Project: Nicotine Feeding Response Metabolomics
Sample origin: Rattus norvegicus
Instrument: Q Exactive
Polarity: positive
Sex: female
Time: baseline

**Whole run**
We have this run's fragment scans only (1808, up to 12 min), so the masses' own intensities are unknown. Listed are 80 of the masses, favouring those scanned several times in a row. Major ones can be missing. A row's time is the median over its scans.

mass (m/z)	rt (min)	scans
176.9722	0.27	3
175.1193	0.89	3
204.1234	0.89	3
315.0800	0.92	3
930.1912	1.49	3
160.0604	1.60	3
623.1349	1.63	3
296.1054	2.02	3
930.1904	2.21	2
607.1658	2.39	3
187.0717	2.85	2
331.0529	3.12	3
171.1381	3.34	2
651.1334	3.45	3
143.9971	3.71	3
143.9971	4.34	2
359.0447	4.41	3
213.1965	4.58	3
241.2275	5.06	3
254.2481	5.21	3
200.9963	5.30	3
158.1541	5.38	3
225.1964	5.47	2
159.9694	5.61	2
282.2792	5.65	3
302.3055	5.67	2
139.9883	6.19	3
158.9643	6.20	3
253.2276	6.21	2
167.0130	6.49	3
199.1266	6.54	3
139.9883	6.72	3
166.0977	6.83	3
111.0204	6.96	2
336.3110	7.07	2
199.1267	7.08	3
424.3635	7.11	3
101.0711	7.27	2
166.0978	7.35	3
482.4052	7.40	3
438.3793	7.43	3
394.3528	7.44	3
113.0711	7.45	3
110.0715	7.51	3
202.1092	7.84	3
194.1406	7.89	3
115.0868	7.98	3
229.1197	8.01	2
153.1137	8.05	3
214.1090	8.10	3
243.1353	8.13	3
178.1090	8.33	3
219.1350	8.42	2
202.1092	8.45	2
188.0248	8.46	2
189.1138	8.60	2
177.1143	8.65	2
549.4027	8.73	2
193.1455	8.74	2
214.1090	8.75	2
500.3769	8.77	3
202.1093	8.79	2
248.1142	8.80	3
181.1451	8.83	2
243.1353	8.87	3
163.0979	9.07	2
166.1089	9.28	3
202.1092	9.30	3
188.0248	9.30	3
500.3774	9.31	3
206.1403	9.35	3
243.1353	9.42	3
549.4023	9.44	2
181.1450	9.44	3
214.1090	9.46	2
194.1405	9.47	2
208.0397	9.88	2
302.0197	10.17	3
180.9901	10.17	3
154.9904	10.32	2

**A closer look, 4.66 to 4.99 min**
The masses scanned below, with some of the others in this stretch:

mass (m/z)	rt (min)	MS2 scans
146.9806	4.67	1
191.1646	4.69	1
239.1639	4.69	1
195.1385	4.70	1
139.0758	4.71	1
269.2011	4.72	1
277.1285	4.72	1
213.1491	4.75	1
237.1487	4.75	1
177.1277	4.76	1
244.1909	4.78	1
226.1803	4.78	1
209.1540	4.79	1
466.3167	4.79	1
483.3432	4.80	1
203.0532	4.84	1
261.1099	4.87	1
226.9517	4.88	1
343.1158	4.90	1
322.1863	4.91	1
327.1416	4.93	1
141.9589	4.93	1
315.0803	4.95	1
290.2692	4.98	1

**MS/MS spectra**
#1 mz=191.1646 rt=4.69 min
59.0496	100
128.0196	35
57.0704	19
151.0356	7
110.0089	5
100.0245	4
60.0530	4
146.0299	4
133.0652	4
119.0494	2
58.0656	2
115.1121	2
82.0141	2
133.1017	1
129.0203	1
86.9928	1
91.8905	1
Likely formula C10H22O3 ([M+H]+, ion C10H23O3+). Likely class: Organooxygen compounds.
Chance of each structure for C10H22O3 [M+H]+:
27% 1-(1-butoxypropan-2-yloxy)propan-2-ol, CCCCOCC(C)OCC(C)O
5% 2-(2-butoxypropoxy)propan-1-ol, CCCCOC(C)COC(C)CO
3% 3-(3-butoxypropoxy)propan-1-ol, CCCCOCCCOCCCO (in silico)
3% 1-(2-butoxypropoxy)propan-2-ol, CCCCOC(C)COCC(C)O
62% something else
Peak assignments:
m/z 59.0496 C3H7O+
m/z 57.0704 C4H9+

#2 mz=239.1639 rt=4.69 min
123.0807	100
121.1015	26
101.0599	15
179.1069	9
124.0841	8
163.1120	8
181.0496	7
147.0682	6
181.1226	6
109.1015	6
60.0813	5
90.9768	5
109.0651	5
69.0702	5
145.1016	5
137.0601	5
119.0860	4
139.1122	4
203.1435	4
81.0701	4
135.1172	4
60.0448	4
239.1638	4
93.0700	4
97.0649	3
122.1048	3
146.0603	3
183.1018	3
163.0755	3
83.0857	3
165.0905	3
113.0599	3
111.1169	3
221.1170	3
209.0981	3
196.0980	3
Likely formula C14H22O3 ([M+H]+, ion C14H23O3+).
Peak assignments:
m/z 239.1638 C14H23O3+ (precursor)
m/z 203.1435 C14H19O+
m/z 181.1226 C11H17O2+
m/z 179.1069 C11H15O2+
m/z 163.1120 C11H15O+
m/z 145.1016 C11H13+
m/z 139.1122 C9H15O+
m/z 137.0601 C8H9O2+
m/z 123.0807 C8H11O+
m/z 121.1015 C9H13+
m/z 119.0860 C9H11+
m/z 109.1015 C8H13+
m/z 109.0651 C7H9O+
m/z 101.0599 C5H9O2+
m/z 69.0702 C5H9+

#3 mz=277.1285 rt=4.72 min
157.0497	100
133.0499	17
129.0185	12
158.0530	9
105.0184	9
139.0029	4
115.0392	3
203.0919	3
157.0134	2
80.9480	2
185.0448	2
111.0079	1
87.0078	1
Level 2: Triethyl citrate | C12H20O7 | [M+H]+ | CCOC(=O)CC(O)(CC(=O)OCC)C(=O)OCC. Compound class: Carboxylic acids and derivatives.
Peak assignments:
m/z 203.0919 C9H15O5+
m/z 157.0497 C7H9O4+
m/z 133.0499 C5H9O4+
m/z 129.0185 C5H5O4+
m/z 115.0392 C5H7O3+
m/z 111.0079 C5H3O3+
m/z 105.0184 C3H5O4+
m/z 87.0078 C3H3O3+

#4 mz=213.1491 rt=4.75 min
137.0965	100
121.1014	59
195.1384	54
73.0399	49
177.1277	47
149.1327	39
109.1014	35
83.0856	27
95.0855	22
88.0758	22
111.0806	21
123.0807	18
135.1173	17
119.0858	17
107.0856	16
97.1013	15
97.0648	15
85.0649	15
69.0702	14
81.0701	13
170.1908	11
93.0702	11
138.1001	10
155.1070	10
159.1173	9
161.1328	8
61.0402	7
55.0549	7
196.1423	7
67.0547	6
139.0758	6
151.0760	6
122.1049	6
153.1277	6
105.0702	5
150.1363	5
Likely formula C12H20O3 ([M+H]+, ion C12H21O3+).
Peak assignments:
m/z 195.1384 C12H19O2+
m/z 177.1277 C12H17O+
m/z 159.1173 C12H15+
m/z 155.1070 C9H15O2+
m/z 153.1277 C10H17O+
m/z 151.0760 C9H11O2+
m/z 149.1327 C11H17+
m/z 139.0758 C8H11O2+
m/z 137.0965 C9H13O+
m/z 135.1173 C10H15+
m/z 123.0807 C8H11O+
m/z 121.1014 C9H13+
m/z 119.0858 C9H11+
m/z 111.0806 C7H11O+
m/z 109.1014 C8H13+
m/z 107.0856 C8H11+
m/z 105.0702 C8H9+
m/z 97.1013 C7H13+
m/z 97.0648 C6H9O+
m/z 95.0855 C7H11+
m/z 93.0702 C7H9+
m/z 85.0649 C5H9O+
m/z 83.0856 C6H11+
m/z 81.0701 C6H9+
m/z 69.0702 C5H9+
m/z 67.0547 C5H7+
m/z 55.0549 C4H7+

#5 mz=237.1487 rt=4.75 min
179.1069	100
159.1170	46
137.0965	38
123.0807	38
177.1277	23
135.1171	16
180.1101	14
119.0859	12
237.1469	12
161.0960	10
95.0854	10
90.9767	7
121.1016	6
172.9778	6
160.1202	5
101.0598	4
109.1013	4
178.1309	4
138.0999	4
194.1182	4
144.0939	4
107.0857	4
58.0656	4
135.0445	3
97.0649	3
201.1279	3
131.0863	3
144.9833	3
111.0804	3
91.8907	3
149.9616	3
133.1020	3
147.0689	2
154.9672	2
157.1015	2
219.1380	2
The ion is C14H21O3+.
Peak assignments:
m/z 237.1469 C14H21O3+ (precursor)
m/z 179.1069 C11H15O2+
m/z 177.1277 C12H17O+
m/z 161.0960 C11H13O+
m/z 159.1170 C12H15+
m/z 137.0965 C9H13O+
m/z 135.1171 C10H15+
m/z 123.0807 C8H11O+
m/z 121.1016 C9H13+
m/z 119.0859 C9H11+
m/z 109.1013 C8H13+
m/z 101.0598 C5H9O2+
m/z 95.0854 C7H11+

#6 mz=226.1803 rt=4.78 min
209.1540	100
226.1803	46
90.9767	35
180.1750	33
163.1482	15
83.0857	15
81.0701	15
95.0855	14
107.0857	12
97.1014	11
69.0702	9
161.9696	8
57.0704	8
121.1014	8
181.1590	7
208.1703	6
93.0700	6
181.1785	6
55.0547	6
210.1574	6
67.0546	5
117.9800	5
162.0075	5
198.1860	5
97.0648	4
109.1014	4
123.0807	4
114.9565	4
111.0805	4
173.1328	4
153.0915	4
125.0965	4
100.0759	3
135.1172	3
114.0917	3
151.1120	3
The ion is C13H24NO2+.
Peak assignments:
m/z 226.1803 C13H24NO2+ (precursor)
m/z 209.1540 C13H21O2+
m/z 208.1703 C13H22NO+
m/z 198.1860 C12H24NO+
m/z 181.1590 C12H21O+
m/z 180.1750 C12H22N+
m/z 163.1482 C12H19+
m/z 123.0807 C8H11O+
m/z 121.1014 C9H13+
m/z 111.0805 C7H11O+
m/z 109.1014 C8H13+
m/z 107.0857 C8H11+
m/z 97.1014 C7H13+
m/z 97.0648 C6H9O+
m/z 95.0855 C7H11+
m/z 93.0700 C7H9+
m/z 83.0857 C6H11+
m/z 81.0701 C6H9+
m/z 69.0702 C5H9+
m/z 67.0546 C5H7+
m/z 57.0704 C4H9+
m/z 55.0547 C4H7+

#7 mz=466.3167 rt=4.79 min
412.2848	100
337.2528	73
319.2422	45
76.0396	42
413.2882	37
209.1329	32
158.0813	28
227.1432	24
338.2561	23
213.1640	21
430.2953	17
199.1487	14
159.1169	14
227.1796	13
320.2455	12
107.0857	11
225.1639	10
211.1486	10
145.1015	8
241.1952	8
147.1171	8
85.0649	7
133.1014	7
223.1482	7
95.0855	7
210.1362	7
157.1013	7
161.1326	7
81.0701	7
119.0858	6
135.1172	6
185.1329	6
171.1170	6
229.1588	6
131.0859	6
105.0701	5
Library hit: glycocholic acid; C26H43NO6; [M+H]+; CC(CCC(=O)NCC(=O)O)C1CCC2C3C(O)CC4CC(O)CCC4(C)C3CC(O)C12C. (Lipids and lipid-like molecules > Steroids and steroid derivatives).
Peak assignments:
m/z 430.2953 C26H40NO4+
m/z 412.2848 C26H38NO3+
m/z 337.2528 C24H33O+
m/z 319.2422 C24H31+
m/z 241.1952 C18H25+
m/z 227.1796 C17H23+
m/z 227.1432 C16H19O+
m/z 225.1639 C17H21+
m/z 223.1482 C17H19+
m/z 213.1640 C16H21+
m/z 211.1486 C16H19+
m/z 209.1329 C16H17+
m/z 199.1487 C15H19+
m/z 185.1329 C14H17+
m/z 171.1170 C13H15+
m/z 161.1326 C12H17+
m/z 159.1169 C12H15+
m/z 158.0813 C7H12NO3+ (piece *C(C)CCC(=O)NCC(=O)O)
m/z 157.1013 C12H13+
m/z 147.1171 C11H15+
m/z 145.1015 C11H13+
m/z 135.1172 C10H15+
m/z 133.1014 C10H13+
m/z 131.0859 C10H11+
m/z 119.0858 C9H11+
m/z 107.0857 C8H11+
m/z 105.0701 C8H9+
m/z 95.0855 C7H11+
m/z 81.0701 C6H9+
m/z 76.0396 C2H6NO2+

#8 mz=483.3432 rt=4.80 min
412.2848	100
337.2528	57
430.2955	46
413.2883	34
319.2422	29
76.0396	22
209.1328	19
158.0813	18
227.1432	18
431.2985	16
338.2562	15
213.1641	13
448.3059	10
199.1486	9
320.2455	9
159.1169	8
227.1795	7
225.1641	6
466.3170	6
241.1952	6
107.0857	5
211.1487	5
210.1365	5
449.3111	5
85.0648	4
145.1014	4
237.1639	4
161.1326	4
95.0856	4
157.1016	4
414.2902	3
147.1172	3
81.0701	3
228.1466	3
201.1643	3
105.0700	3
Appears at about the same time as scan 7, and together they fit one molecule, C26H43NO6, as [M+H]+ there and [M+NH4]+ here. Level 2: glycocholic acid | C26H43NO6 | [M+NH4]+ | CC(CCC(=O)NCC(=O)O)C1CCC2C3C(O)CC4CC(O)CCC4(C)C3CC(O)C12C. Class: Lipids and lipid-like molecules > Steroids and steroid derivatives.
Peak assignments:
m/z 430.2955 C26H40NO4+
m/z 412.2848 C26H38NO3+
m/z 337.2528 C24H33O+
m/z 319.2422 C24H31+
m/z 241.1952 C18H25+
m/z 237.1639 C18H21+
m/z 227.1795 C17H23+
m/z 227.1432 C16H19O+
m/z 225.1641 C17H21+
m/z 213.1641 C16H21+
m/z 211.1487 C16H19+
m/z 209.1328 C16H17+
m/z 201.1643 C15H21+
m/z 199.1486 C15H19+
m/z 161.1326 C12H17+
m/z 159.1169 C12H15+
m/z 158.0813 C7H12NO3+ (piece *C(C)CCC(=O)NCC(=O)O)
m/z 157.1016 C12H13+
m/z 147.1172 C11H15+
m/z 145.1014 C11H13+
m/z 107.0857 C8H11+
m/z 95.0856 C7H11+
m/z 85.0648 C5H9O+
m/z 81.0701 C6H9+
m/z 76.0396 C2H6NO2+

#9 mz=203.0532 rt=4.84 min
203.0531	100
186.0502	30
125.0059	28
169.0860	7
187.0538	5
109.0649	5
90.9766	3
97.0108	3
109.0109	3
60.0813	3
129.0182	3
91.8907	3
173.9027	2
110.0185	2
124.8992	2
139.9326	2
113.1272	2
[M+H]+ of C12H10OS, probably Diphenylsulfoxide, [O-][S+](c1ccccc1)c1ccccc1. Likely class: Benzene and substituted derivatives.
Chance of each structure for C12H10OS [M+H]+:
79% Diphenylsulfoxide, [O-][S+](c1ccccc1)c1ccccc1
21% something else
Peak assignments:
m/z 203.0531 C12H11OS+ (precursor)
m/z 186.0502 C12H10S+•
m/z 125.0059 C6H5OS+ (piece *[S+]([O-])c1ccccc1)
m/z 109.0109 C6H5S+
m/z 97.0108 C5H5S+

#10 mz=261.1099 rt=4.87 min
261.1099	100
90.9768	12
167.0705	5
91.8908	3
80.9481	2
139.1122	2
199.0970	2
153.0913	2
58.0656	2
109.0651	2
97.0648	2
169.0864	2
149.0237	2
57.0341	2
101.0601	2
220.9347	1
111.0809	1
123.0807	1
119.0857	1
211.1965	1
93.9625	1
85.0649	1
Best ion formula, uncertain: C13H18NaO4+. Another ion of the same compound would help confirm this.
Peak assignments:
m/z 261.1099 C13H18NaO4+ (precursor)
m/z 199.0970 C10H15O4+
m/z 169.0864 C9H13O3+
m/z 167.0705 C9H11O3+
m/z 153.0913 C9H13O2+
m/z 149.0237 C8H5O3+
m/z 139.1122 C9H15O+
m/z 123.0807 C8H11O+
m/z 119.0857 C9H11+
m/z 111.0809 C7H11O+
m/z 109.0651 C7H9O+
m/z 101.0601 C5H9O2+
m/z 97.0648 C6H9O+
m/z 85.0649 C5H9O+
m/z 57.0341 C3H5O+

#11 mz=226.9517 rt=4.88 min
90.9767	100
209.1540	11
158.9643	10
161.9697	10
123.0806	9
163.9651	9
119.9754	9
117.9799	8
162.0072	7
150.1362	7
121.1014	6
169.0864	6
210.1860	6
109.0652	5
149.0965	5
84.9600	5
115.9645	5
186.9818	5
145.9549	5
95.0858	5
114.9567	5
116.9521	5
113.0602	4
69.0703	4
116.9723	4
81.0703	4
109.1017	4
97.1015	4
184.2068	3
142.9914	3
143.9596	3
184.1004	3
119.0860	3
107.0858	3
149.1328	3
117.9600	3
Reads as salt cluster ion. A better scan would help confirm this.

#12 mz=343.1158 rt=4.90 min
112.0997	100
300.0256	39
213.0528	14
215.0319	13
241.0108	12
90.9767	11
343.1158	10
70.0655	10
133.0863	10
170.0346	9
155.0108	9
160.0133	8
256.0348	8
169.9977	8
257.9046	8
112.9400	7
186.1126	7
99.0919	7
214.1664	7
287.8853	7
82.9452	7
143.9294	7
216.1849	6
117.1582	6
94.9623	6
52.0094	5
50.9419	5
Fragments with one fitting formula: 133.0863 C6H13O3+, 99.0919 C5H11N2+, 70.0655 C4H8N+. No formula scored well. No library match.

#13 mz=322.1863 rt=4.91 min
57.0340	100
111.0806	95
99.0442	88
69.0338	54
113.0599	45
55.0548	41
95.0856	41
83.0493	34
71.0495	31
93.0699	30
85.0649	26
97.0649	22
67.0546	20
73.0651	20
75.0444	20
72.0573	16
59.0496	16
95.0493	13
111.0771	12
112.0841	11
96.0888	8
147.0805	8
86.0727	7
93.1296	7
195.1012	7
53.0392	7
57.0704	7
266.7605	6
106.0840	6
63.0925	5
Likely formula C14H24O7 ([M+NH4]+, ion C14H28NO7+).
Peak assignments:
m/z 195.1012 C11H15O3+
m/z 147.0805 C10H11O+
m/z 113.0599 C6H9O2+
m/z 111.0806 C7H11O+
m/z 99.0442 C5H7O2+
m/z 97.0649 C6H9O+
m/z 95.0856 C7H11+
m/z 95.0493 C6H7O+
m/z 93.0699 C7H9+
m/z 85.0649 C5H9O+
m/z 83.0493 C5H7O+
m/z 75.0444 C3H7O2+
m/z 73.0651 C4H9O+
m/z 71.0495 C4H7O+
m/z 69.0338 C4H5O+
m/z 67.0546 C5H7+
m/z 59.0496 C3H7O+
m/z 57.0704 C4H9+
m/z 57.0340 C3H5O+
m/z 55.0548 C4H7+
m/z 53.0392 C4H5+

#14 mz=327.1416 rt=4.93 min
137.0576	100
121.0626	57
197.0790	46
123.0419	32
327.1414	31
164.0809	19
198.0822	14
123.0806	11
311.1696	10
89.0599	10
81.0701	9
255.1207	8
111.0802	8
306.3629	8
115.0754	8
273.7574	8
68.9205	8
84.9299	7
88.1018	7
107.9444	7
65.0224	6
Appears at about the same time as scan 13, and together they fit one molecule, C14H24O7, as [M+NH4]+ there and [M+Na]+ here. So this ion is probably C14H24NaO7+.
Peak assignments:
m/z 327.1414 C14H24NaO7+ (precursor)
m/z 255.1207 C11H20NaO5+
m/z 197.0790 C8H14NaO4+
m/z 137.0576 C6H10NaO2+
m/z 123.0806 C8H11O+
m/z 123.0419 C5H8NaO2+
m/z 121.0626 C6H10NaO+
m/z 115.0754 C6H11O2+
m/z 111.0802 C7H11O+
m/z 89.0599 C4H9O2+
m/z 81.0701 C6H9+

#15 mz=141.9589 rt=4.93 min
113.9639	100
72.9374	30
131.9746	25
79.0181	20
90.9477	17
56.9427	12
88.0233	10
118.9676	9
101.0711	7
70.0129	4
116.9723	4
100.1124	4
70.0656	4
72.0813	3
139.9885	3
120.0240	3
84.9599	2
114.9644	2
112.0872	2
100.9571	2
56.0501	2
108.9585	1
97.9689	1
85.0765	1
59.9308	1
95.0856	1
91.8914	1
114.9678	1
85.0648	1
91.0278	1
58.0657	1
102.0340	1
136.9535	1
Reads as inorganic or metal-containing ion.

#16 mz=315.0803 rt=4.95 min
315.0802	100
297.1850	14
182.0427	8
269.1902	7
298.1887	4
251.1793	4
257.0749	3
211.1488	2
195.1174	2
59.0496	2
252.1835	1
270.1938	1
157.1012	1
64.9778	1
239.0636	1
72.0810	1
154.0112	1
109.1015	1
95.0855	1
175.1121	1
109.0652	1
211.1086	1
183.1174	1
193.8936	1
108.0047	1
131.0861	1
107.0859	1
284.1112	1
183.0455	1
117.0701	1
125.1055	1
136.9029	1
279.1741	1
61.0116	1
The ion is C10H16N2NaO8+. A better scan would help confirm this.

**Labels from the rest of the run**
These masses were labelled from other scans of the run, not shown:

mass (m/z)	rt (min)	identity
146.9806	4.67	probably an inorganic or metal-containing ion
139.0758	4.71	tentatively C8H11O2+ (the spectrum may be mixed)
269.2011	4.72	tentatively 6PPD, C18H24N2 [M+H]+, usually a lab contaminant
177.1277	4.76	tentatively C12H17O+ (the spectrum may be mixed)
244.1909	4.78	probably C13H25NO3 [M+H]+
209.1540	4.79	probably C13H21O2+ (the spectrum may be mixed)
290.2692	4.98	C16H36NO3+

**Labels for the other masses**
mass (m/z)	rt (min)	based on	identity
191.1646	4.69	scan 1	probably C10H22O3 [M+H]+
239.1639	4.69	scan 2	probably C14H22O3 [M+H]+
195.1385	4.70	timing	probably [M+H-H2O]+ of the molecule that gives 213.1491 (C12H20O3)
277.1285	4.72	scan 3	putatively Triethyl citrate, C12H20O7 [M+H]+, usually a lab contaminant
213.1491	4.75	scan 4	probably C12H20O3 [M+H]+
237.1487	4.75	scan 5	C14H21O3+
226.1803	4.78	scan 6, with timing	probably [M+H-H2O]+ of the molecule that gives 244.1909 (C13H25NO3)
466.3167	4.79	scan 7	putatively glycocholic acid, C26H43NO6 [M+H]+
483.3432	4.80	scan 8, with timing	probably [M+NH4]+ of the molecule that gives 466.3167 (putatively glycocholic acid)
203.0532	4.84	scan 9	likely Diphenylsulfoxide, C12H10OS [M+H]+, usually a lab contaminant
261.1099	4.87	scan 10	tentatively C13H18NaO4+
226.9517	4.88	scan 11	probably a salt cluster ion
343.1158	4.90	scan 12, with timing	probably [M+K]+ of the molecule that gives 322.1863 (C14H24O7)
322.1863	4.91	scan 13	probably C14H24O7 [M+NH4]+
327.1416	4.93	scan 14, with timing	probably [M+Na]+ of the molecule that gives 322.1863 (C14H24O7)
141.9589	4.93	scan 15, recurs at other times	probably an inorganic or metal-containing ion (perhaps background, or a peak's tail)
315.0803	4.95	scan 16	probably C10H16N2NaO8+

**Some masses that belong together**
- At 4.75 min, 2 masses probably come from one molecule, C12H20O3: 213.1491 [M+H]+ and 195.1385 [M+H-H2O]+.
- At 4.78 min, 2 masses probably come from one molecule, C13H25NO3: 244.1909 [M+H]+ and 226.1803 [M+H-H2O]+.
- At 4.79 min, 2 masses probably come from one molecule, putatively glycocholic acid (C26H43NO6): 466.3167 [M+H]+ and 483.3432 [M+NH4]+.
- At 4.91 min, 3 masses probably come from one molecule, C14H24O7: 322.1863 [M+NH4]+, 327.1416 [M+Na]+ and 343.1158 [M+K]+.